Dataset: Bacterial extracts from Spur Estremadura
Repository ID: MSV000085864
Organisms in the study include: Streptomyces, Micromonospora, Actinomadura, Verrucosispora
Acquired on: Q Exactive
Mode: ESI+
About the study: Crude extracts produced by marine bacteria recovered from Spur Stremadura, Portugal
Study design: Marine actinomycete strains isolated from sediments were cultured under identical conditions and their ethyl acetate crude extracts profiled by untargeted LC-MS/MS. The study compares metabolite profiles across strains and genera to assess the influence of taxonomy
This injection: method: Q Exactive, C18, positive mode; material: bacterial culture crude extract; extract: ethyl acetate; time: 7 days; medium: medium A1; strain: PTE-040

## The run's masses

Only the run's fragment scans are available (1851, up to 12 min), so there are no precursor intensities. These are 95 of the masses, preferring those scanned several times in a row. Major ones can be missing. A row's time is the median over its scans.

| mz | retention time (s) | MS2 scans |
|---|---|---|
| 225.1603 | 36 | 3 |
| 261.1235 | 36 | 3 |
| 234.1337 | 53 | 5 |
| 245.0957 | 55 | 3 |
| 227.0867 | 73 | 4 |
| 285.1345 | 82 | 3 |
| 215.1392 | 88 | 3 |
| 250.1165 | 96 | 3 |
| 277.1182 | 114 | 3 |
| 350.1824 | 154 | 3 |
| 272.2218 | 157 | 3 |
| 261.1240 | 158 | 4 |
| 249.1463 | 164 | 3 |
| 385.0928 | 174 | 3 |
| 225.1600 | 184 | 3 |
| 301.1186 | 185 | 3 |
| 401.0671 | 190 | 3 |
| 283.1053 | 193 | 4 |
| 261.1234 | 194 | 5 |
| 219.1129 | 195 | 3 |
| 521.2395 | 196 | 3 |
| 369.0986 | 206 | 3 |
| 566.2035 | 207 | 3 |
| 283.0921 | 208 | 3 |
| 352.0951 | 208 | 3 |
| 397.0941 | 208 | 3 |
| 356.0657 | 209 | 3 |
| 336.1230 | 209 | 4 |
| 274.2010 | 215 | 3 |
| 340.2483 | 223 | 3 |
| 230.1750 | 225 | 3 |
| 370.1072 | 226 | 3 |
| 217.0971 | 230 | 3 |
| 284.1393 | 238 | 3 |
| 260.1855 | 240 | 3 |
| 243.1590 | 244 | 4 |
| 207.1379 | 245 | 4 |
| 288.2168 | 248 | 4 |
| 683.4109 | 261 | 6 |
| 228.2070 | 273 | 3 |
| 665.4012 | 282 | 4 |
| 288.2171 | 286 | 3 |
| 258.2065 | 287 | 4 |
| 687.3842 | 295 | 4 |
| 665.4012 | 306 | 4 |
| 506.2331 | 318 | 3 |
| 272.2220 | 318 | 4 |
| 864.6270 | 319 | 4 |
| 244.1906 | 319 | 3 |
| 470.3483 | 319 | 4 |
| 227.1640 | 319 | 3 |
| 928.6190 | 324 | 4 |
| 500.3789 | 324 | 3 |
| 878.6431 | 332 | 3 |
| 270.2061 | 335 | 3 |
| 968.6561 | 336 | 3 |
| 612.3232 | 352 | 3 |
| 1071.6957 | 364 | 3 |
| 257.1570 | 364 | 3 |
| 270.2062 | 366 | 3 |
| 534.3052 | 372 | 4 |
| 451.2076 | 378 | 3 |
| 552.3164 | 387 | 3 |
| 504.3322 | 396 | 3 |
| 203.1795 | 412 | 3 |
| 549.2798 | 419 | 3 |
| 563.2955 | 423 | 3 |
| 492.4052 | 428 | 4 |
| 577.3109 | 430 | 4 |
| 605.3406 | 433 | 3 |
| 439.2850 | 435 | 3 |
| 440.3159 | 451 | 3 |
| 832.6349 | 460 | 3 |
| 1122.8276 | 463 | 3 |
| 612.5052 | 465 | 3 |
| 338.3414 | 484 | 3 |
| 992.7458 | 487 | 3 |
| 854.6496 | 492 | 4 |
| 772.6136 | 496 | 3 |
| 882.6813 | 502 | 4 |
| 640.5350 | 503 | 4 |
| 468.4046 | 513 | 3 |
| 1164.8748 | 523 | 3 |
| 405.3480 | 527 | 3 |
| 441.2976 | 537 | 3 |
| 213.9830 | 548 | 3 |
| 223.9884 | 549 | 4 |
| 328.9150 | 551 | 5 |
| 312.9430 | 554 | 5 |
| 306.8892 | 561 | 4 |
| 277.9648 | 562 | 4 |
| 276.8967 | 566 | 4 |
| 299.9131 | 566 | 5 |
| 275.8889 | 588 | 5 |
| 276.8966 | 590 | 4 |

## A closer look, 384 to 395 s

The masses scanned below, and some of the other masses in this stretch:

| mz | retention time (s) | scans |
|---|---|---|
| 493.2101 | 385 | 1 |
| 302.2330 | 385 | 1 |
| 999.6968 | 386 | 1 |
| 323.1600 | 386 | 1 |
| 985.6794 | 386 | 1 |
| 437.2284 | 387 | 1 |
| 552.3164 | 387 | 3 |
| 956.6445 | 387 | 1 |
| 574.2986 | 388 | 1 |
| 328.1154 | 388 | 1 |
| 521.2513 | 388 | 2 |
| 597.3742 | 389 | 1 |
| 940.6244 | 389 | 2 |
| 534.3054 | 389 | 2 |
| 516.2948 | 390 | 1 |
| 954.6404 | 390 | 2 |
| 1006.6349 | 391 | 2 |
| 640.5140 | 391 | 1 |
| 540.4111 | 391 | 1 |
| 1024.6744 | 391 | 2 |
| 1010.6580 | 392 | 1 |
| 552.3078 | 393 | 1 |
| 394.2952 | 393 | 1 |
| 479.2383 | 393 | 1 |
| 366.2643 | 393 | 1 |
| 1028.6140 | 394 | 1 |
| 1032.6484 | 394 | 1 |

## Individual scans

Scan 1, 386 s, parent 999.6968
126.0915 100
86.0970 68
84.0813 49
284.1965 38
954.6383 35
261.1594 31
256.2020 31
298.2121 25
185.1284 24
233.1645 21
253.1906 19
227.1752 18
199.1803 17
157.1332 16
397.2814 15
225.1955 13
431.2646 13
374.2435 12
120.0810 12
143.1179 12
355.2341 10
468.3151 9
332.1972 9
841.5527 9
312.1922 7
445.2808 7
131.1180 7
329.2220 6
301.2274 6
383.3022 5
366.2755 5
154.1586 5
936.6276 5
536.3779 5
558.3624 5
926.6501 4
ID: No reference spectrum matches. Formula: undetermined. Precursor loses C2H7N to 954.6383. Low-mass fragments fit 157.1332 C8H17N2O+, 143.1179 C7H15N2O+, 131.1180 C6H15N2O+, 126.0915 C7H12NO+, 120.0810 C8H10N+, 86.0970 C5H12N+, 84.0813 C5H10N+. Commonly read as 86.0970 (leucine or isoleucine immonium), 84.0813 (lysine or pipecolate immonium), though other structures fit.

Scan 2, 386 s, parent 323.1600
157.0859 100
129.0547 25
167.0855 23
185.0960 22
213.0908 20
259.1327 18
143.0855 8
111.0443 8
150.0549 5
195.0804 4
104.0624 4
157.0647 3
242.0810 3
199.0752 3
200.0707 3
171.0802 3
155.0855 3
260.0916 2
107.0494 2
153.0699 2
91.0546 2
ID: Ion formula probably C16H23N2O5+.
Assigned peaks: 213.0908: C14H13O2+ | 195.0804: C14H11O+ | 185.0960: C13H13O+ | 167.0855: C13H11+ | 157.0859: C8H13O3+ | 150.0549: C8H8NO2+ | 143.0855: C11H11+ | 129.0547: C6H9O3+ | 111.0443: C6H7O2+

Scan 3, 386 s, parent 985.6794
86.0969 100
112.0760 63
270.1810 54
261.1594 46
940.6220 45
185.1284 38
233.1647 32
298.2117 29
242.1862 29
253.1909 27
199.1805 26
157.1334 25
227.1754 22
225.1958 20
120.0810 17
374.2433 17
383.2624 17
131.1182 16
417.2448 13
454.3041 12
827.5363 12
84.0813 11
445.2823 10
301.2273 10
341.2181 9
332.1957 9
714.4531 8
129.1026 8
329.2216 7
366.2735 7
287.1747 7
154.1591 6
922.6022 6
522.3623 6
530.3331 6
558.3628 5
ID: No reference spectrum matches. Formula: undetermined. Precursor loses C2H7N to 940.6220. Low-mass fragments fit 157.1334 C8H17N2O+, 154.1591 C10H20N+, 131.1182 C6H15N2O+, 129.1026 C6H13N2O+, 120.0810 C8H10N+, 112.0760 C6H10NO+, 86.0969 C5H12N+, 84.0813 C5H10N+. Commonly read as 120.0810 (phenylalanine immonium), 86.0969 (leucine or isoleucine immonium), though other structures fit.

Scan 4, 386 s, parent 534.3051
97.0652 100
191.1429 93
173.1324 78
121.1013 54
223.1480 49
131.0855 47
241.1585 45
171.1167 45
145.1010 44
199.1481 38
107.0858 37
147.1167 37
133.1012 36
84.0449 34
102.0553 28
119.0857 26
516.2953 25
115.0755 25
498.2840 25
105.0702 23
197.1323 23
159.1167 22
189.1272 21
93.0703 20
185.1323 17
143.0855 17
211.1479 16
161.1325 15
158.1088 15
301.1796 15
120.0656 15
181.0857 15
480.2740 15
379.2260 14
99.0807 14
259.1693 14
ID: Ion formula probably C29H44NO8+. This scan alone may not settle the call.
Assigned peaks: 516.2953: C29H42NO7+ | 498.2840: C29H40NO6+ | 480.2740: C29H38NO5+ | 301.1796: C19H25O3+ | 259.1693: C17H23O2+ | 241.1585: C17H21O+ | 223.1480: C17H19+ | 211.1479: C16H19+ | 199.1481: C15H19+ | 197.1323: C15H17+ | 191.1429: C13H19O+ | 189.1272: C13H17O+ | 185.1323: C14H17+ | 181.0857: C10H13O3+ | 173.1324: C13H17+ | 171.1167: C13H15+ | 161.1325: C12H17+ | 159.1167: C12H15+ | 158.1088: C12H14+• | 147.1167: C11H15+ | 145.1010: C11H13+ | 143.0855: C11H11+ | 133.1012: C10H13+ | 131.0855: C10H11+ | 121.1013: C9H13+ | 120.0656: C4H10NO3+ | 119.0857: C9H11+ | 115.0755: C6H11O2+ | 107.0858: C8H11+ | 105.0702: C8H9+ | 102.0553: C4H8NO2+ | 99.0807: C6H11O+ | 97.0652: C6H9O+ | 93.0703: C7H9+ | 84.0449: C4H6NO+

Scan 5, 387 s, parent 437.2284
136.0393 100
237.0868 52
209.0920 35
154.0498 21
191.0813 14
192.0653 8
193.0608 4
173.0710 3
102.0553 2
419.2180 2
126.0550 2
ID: Ion formula probably C22H33N2O7+.
Assigned peaks: 237.0868: C11H13N2O4+ | 209.0920: C10H13N2O3+ | 192.0653: C10H10NO3+ | 191.0813: C10H11N2O2+ | 154.0498: C7H8NO3+ | 136.0393: C7H6NO2+
Possible structures for C22H32N2O7 [M+H]+ (probability): CCCCCCC1C(=O)OC(C)C(NC(=O)c2cccc(N)c2O)C(=O)OC(C)C1O (in silico): 0.10 | something else: 0.90

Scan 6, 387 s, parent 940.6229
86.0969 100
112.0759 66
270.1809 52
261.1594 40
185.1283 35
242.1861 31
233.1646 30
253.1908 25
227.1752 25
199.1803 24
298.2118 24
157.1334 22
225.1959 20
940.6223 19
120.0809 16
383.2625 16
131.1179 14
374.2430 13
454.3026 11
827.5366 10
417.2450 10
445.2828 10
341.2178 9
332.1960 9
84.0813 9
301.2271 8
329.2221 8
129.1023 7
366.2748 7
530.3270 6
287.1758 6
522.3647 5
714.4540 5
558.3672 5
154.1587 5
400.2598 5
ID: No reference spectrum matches. Formula: undetermined. Low-mass fragments fit 157.1334 C8H17N2O+, 154.1587 C10H20N+, 131.1179 C6H15N2O+, 129.1023 C6H13N2O+, 120.0809 C8H10N+, 112.0759 C6H10NO+, 86.0969 C5H12N+, 84.0813 C5H10N+. Commonly read as 120.0809 (phenylalanine immonium), 86.0969 (leucine or isoleucine immonium), though other structures fit.

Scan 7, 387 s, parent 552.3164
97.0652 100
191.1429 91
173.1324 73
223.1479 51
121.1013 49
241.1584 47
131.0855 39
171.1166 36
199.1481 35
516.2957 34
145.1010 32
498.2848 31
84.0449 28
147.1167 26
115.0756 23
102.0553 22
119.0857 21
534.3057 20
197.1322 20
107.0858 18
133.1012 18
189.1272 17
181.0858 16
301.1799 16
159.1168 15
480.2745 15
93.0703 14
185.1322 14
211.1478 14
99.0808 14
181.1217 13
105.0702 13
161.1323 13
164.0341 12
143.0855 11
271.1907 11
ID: Ion formula probably C29H46NO9+.
Assigned peaks: 534.3057: C29H44NO8+ | 516.2957: C29H42NO7+ | 498.2848: C29H40NO6+ | 480.2745: C29H38NO5+ | 301.1799: C19H25O3+ | 271.1907: C15H27O4+ | 241.1584: C17H21O+ | 223.1479: C17H19+ | 211.1478: C16H19+ | 199.1481: C15H19+ | 197.1322: C15H17+ | 191.1429: C13H19O+ | 189.1272: C13H17O+ | 185.1322: C14H17+ | 181.1217: C11H17O2+ | 181.0858: C10H13O3+ | 173.1324: C13H17+ | 171.1166: C13H15+ | 164.0341: C8H6NO3+ | 161.1323: C12H17+ | 159.1168: C12H15+ | 147.1167: C11H15+ | 145.1010: C11H13+ | 143.0855: C11H11+ | 133.1012: C10H13+ | 131.0855: C10H11+ | 121.1013: C9H13+ | 119.0857: C9H11+ | 115.0756: C6H11O2+ | 107.0858: C8H11+ | 105.0702: C8H9+ | 102.0553: C4H8NO2+ | 99.0808: C6H11O+ | 97.0652: C6H9O+ | 93.0703: C7H9+ | 84.0449: C4H6NO+

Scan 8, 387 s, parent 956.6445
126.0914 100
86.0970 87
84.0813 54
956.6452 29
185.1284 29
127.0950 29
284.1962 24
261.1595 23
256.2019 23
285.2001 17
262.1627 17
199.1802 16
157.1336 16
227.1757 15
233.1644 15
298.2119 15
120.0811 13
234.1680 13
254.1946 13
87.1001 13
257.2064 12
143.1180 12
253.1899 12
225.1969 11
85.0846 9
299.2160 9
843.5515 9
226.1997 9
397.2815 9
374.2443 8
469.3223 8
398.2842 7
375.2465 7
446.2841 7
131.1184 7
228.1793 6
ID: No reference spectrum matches. Formula: undetermined. Low-mass fragments fit 157.1336 C8H17N2O+, 143.1180 C7H15N2O+, 131.1184 C6H15N2O+, 126.0914 C7H12NO+, 120.0811 C8H10N+, 86.0970 C5H12N+, 84.0813 C5H10N+. Commonly read as 86.0970 (leucine or isoleucine immonium), 84.0813 (lysine or pipecolate immonium), though other structures fit.

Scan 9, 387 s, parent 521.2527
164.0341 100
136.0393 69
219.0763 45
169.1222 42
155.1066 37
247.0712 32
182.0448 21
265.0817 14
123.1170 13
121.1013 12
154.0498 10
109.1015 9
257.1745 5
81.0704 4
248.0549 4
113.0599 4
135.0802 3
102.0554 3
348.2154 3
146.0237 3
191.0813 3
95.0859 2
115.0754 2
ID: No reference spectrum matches. Formula candidates: C23H41N2O9S+, score 0.18. Low-mass fragments fit 169.1222 C10H17O2+, 155.1066 C9H15O2+, 154.0498 C7H8NO3+, 123.1170 C9H15+, 121.1013 C9H13+, 109.1015 C8H13+.

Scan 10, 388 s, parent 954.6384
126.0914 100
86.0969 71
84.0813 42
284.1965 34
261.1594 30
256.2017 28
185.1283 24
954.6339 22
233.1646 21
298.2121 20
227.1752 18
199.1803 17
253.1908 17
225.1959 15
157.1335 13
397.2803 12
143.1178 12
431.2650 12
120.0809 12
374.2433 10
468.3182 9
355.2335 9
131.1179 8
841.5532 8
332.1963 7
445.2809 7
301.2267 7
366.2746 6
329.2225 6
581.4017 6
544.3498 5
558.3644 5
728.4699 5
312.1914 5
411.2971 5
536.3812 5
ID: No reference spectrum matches. Formula: undetermined. Low-mass fragments fit 157.1335 C8H17N2O+, 143.1178 C7H15N2O+, 131.1179 C6H15N2O+, 126.0914 C7H12NO+, 120.0809 C8H10N+, 86.0969 C5H12N+, 84.0813 C5H10N+. Commonly read as 86.0969 (leucine or isoleucine immonium), 84.0813 (lysine or pipecolate immonium), though other structures fit.

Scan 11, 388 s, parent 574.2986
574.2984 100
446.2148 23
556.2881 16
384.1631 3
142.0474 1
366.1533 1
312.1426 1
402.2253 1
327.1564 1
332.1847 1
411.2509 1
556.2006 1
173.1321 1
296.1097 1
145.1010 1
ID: Likely formula C29H45NO9 ([M+Na]+, ion C29H45NNaO9+).
Assigned peaks: 574.2984: precursor | 556.2881: C29H43NNaO8+ | 446.2148: C22H33NNaO7+ | 384.1631: C16H27NNaO8+ | 366.1533: C16H25NNaO7+ | 312.1426: C13H23NNaO6+ | 142.0474: C4H9NNaO3+

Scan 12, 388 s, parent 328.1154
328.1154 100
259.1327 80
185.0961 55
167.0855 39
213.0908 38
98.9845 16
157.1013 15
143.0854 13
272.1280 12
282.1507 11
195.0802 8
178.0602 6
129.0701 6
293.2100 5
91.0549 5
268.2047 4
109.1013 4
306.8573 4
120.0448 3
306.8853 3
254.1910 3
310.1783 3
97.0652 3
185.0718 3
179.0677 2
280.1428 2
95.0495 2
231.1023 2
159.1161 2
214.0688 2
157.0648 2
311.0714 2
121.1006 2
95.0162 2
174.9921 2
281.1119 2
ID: Ion formula probably C16H19NNaO5+.
Assigned peaks: 328.1154: precursor | 259.1327: C16H19O3+ | 213.0908: C14H13O2+ | 195.0802: C14H11O+ | 185.0961: C13H13O+ | 167.0855: C13H11+ | 157.1013: C12H13+ | 143.0854: C11H11+ | 129.0701: C10H9+ | 120.0448: C7H6NO+ | 109.1013: C8H13+ | 91.0549: C7H7+

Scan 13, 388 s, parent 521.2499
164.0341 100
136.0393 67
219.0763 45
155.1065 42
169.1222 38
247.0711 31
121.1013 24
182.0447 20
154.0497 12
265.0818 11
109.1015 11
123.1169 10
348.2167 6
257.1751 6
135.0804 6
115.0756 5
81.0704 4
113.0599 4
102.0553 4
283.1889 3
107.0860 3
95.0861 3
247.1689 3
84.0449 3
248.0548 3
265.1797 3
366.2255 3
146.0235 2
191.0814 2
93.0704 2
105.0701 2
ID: Tentative: Antimycin A3 (C26H36N2O9, [M+H]+), CCCCC1C(=O)OC(C)C(NC(=O)c2cccc(NC=O)c2O)C(=O)OC(C)C1OC(=O)CC(C)C, or a close isomer.
Assigned peaks: 265.0818: C12H13N2O5+ | 257.1751: C14H25O4+ | 247.0711: C12H11N2O4+ | 219.0763: C11H11N2O3+ | 182.0447: C8H8NO4+ | 164.0341: C8H6NO3+ | 155.1065: C9H15O2+ | 154.0497: C7H8NO3+ | 136.0393: C7H6NO2+ | 109.1015: C8H13+

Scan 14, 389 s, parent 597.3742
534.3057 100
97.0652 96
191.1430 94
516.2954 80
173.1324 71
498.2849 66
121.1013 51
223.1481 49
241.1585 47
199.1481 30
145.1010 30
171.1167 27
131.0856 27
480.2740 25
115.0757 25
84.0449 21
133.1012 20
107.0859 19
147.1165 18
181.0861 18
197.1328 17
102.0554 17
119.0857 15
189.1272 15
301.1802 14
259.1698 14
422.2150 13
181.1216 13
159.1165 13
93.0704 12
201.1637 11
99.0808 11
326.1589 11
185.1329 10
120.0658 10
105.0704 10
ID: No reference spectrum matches. Formula candidates: C31H53N2O9+, score 0.60. If C31H53N2O9+: fragments: 534.3057 C29H44NO8+, 516.2954 C29H42NO7+, 498.2849 C29H40NO6+, 480.2740 C29H38NO5+, 326.1589 C16H24NO6+, 301.1802 C19H25O3+, 259.1698 C17H23O2+, 241.1585 C17H21O+, 223.1481 C17H19+, 201.1637 C15H21+, 199.1481 C15H19+, 197.1328 C15H17+, 191.1430 C13H19O+, 189.1272 C13H17O+, 185.1329 C14H17+, 181.1216 C11H17O2+, 181.0861 C10H13O3+, 173.1324 C13H17+, 171.1167 C13H15+, 159.1165 C12H15+, 147.1165 C11H15+, 145.1010 C11H13+, 133.1012 C10H13+, 131.0856 C10H11+, 121.1013 C9H13+, 120.0658 C4H10NO3+, 119.0857 C9H11+, 115.0757 C6H11O2+, 107.0859 C8H11+, 105.0704 C8H9+, 102.0554 C4H8NO2+, 99.0808 C6H11O+, 97.0652 C6H9O+, 93.0704 C7H9+, 84.0449 C4H6NO+.

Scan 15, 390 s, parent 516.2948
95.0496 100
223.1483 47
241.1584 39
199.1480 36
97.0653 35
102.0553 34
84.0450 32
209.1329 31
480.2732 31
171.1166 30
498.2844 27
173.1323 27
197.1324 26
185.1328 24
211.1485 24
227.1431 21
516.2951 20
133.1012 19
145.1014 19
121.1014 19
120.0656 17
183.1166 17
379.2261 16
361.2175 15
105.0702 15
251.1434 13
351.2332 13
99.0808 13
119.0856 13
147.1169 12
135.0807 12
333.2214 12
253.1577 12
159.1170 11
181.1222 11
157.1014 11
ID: Ion formula probably C29H42NO7+. Another ion of the same compound would help confirm this.
Assigned peaks: 516.2951: precursor | 498.2844: C29H40NO6+ | 480.2732: C29H38NO5+ | 379.2261: C25H31O3+ | 333.2214: C24H29O+ | 253.1577: C18H21O+ | 251.1434: C18H19O+ | 241.1584: C17H21O+ | 227.1431: C16H19O+ | 223.1483: C17H19+ | 211.1485: C16H19+ | 209.1329: C16H17+ | 199.1480: C15H19+ | 197.1324: C15H17+ | 185.1328: C14H17+ | 183.1166: C14H15+ | 181.1222: C11H17O2+ | 173.1323: C13H17+ | 171.1166: C13H15+ | 159.1170: C12H15+ | 157.1014: C12H13+ | 147.1169: C11H15+ | 145.1014: C11H13+ | 135.0807: C9H11O+ | 133.1012: C10H13+ | 121.1014: C9H13+ | 120.0656: C4H10NO3+ | 119.0856: C9H11+ | 105.0702: C8H9+ | 102.0553: C4H8NO2+ | 99.0808: C6H11O+ | 97.0653: C6H9O+ | 95.0496: C6H7O+ | 84.0450: C4H6NO+

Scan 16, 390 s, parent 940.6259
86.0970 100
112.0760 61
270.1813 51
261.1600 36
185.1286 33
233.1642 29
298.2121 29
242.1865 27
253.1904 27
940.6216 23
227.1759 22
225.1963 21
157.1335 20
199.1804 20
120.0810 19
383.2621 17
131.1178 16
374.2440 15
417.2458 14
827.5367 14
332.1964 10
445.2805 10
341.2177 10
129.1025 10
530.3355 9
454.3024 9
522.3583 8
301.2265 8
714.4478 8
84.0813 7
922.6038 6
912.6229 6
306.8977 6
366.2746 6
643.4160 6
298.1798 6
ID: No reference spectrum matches. Formula: undetermined. Low-mass fragments fit 157.1335 C8H17N2O+, 131.1178 C6H15N2O+, 129.1025 C6H13N2O+, 120.0810 C8H10N+, 112.0760 C6H10NO+, 86.0970 C5H12N+, 84.0813 C5H10N+. Commonly read as 120.0810 (phenylalanine immonium), 86.0970 (leucine or isoleucine immonium), though other structures fit.

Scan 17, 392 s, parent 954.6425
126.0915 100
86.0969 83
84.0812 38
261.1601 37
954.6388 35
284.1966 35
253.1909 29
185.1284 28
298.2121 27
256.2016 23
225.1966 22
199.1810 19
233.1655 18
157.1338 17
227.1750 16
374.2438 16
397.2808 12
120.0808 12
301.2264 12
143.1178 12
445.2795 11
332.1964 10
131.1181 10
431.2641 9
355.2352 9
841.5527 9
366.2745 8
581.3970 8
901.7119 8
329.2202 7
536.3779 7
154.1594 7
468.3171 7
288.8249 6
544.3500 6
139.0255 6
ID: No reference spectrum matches. Formula: undetermined. Low-mass fragments fit 157.1338 C8H17N2O+, 154.1594 C10H20N+, 143.1178 C7H15N2O+, 131.1181 C6H15N2O+, 126.0915 C7H12NO+, 120.0808 C8H10N+, 86.0969 C5H12N+, 84.0812 C5H10N+. Commonly read as 86.0969 (leucine or isoleucine immonium), 84.0812 (lysine or pipecolate immonium), though other structures fit.

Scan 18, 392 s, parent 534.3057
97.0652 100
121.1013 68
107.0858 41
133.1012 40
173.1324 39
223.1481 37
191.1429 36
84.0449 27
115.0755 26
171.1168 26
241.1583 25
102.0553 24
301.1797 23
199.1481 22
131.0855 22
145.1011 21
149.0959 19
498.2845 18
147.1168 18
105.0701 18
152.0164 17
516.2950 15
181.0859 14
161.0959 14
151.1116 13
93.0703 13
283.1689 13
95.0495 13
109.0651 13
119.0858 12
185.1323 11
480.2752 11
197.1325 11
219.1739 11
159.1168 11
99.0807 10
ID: Composition C29H44NO8+; not identified further.
Assigned peaks: 516.2950: C29H42NO7+ | 498.2845: C29H40NO6+ | 480.2752: C29H38NO5+ | 301.1797: C19H25O3+ | 283.1689: C19H23O2+ | 241.1583: C17H21O+ | 223.1481: C17H19+ | 219.1739: C15H23O+ | 199.1481: C15H19+ | 197.1325: C15H17+ | 191.1429: C13H19O+ | 185.1323: C14H17+ | 181.0859: C10H13O3+ | 173.1324: C13H17+ | 171.1168: C13H15+ | 161.0959: C11H13O+ | 159.1168: C12H15+ | 151.1116: C10H15O+ | 149.0959: C10H13O+ | 147.1168: C11H15+ | 145.1011: C11H13+ | 133.1012: C10H13+ | 131.0855: C10H11+ | 121.1013: C9H13+ | 119.0858: C9H11+ | 115.0755: C6H11O2+ | 109.0651: C7H9O+ | 107.0858: C8H11+ | 105.0701: C8H9+ | 102.0553: C4H8NO2+ | 99.0807: C6H11O+ | 97.0652: C6H9O+ | 95.0495: C6H7O+ | 93.0703: C7H9+ | 84.0449: C4H6NO+

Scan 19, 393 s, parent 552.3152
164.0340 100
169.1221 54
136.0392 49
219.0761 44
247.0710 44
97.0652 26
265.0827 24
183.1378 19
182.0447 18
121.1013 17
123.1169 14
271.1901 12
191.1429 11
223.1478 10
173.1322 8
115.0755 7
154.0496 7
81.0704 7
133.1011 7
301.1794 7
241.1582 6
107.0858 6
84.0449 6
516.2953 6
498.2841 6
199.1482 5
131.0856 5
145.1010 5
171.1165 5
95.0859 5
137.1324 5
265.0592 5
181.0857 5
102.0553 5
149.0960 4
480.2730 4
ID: Appears at about the same time as scan 11, and together they fit one molecule, C29H45NO9, as [M+Na]+ there and [M+H]+ here. The ion is then C29H46NO9+.
Assigned peaks: 516.2953: C29H42NO7+ | 498.2841: C29H40NO6+ | 480.2730: C29H38NO5+ | 301.1794: C19H25O3+ | 271.1901: C15H27O4+ | 241.1582: C17H21O+ | 223.1478: C17H19+ | 199.1482: C15H19+ | 191.1429: C13H19O+ | 183.1378: C11H19O2+ | 182.0447: C8H8NO4+ | 181.0857: C10H13O3+ | 173.1322: C13H17+ | 171.1165: C13H15+ | 169.1221: C10H17O2+ | 164.0340: C8H6NO3+ | 154.0496: C7H8NO3+ | 149.0960: C10H13O+ | 145.1010: C11H13+ | 137.1324: C10H17+ | 136.0392: C7H6NO2+ | 133.1011: C10H13+ | 131.0856: C10H11+ | 123.1169: C9H15+ | 121.1013: C9H13+ | 115.0755: C6H11O2+ | 107.0858: C8H11+ | 102.0553: C4H8NO2+ | 97.0652: C6H9O+ | 95.0859: C7H11+ | 84.0449: C4H6NO+ | 81.0704: C6H9+

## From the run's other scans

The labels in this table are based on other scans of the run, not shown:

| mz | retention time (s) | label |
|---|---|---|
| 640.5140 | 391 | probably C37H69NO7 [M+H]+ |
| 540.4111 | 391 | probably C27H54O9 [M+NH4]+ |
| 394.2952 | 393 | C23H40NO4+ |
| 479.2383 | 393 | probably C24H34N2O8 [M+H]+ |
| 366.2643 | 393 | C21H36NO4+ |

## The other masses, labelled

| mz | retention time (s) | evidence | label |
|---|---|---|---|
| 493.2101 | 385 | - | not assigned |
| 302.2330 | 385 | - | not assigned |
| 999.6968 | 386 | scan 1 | not assigned |
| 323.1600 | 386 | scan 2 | tentatively C16H23N2O5+ |
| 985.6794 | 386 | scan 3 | not assigned |
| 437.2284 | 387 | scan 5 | tentatively C22H33N2O7+ |
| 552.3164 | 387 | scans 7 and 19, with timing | probably [M+H]+ of the molecule that gives 574.2986 (C29H45NO9) |
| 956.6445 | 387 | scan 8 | not assigned |
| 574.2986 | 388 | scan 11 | probably C29H45NO9 [M+Na]+ |
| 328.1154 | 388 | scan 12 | tentatively C16H19NNaO5+ |
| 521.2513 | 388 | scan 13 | tentatively Antimycin A3 or an isomer, C26H36N2O9 [M+H]+ |
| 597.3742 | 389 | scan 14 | not assigned |
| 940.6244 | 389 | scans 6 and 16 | not assigned |
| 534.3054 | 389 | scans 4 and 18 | tentatively C29H44NO8+ |
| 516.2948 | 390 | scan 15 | tentatively C29H42NO7+ |
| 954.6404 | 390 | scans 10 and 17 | not assigned |
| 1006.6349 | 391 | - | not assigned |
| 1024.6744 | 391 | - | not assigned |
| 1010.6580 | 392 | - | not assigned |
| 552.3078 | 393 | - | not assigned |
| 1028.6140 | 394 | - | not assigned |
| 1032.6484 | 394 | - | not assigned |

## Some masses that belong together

- At 388 s, 2 masses probably come from one molecule, C29H45NO9: 574.2986 [M+Na]+ and 552.3164 [M+H]+.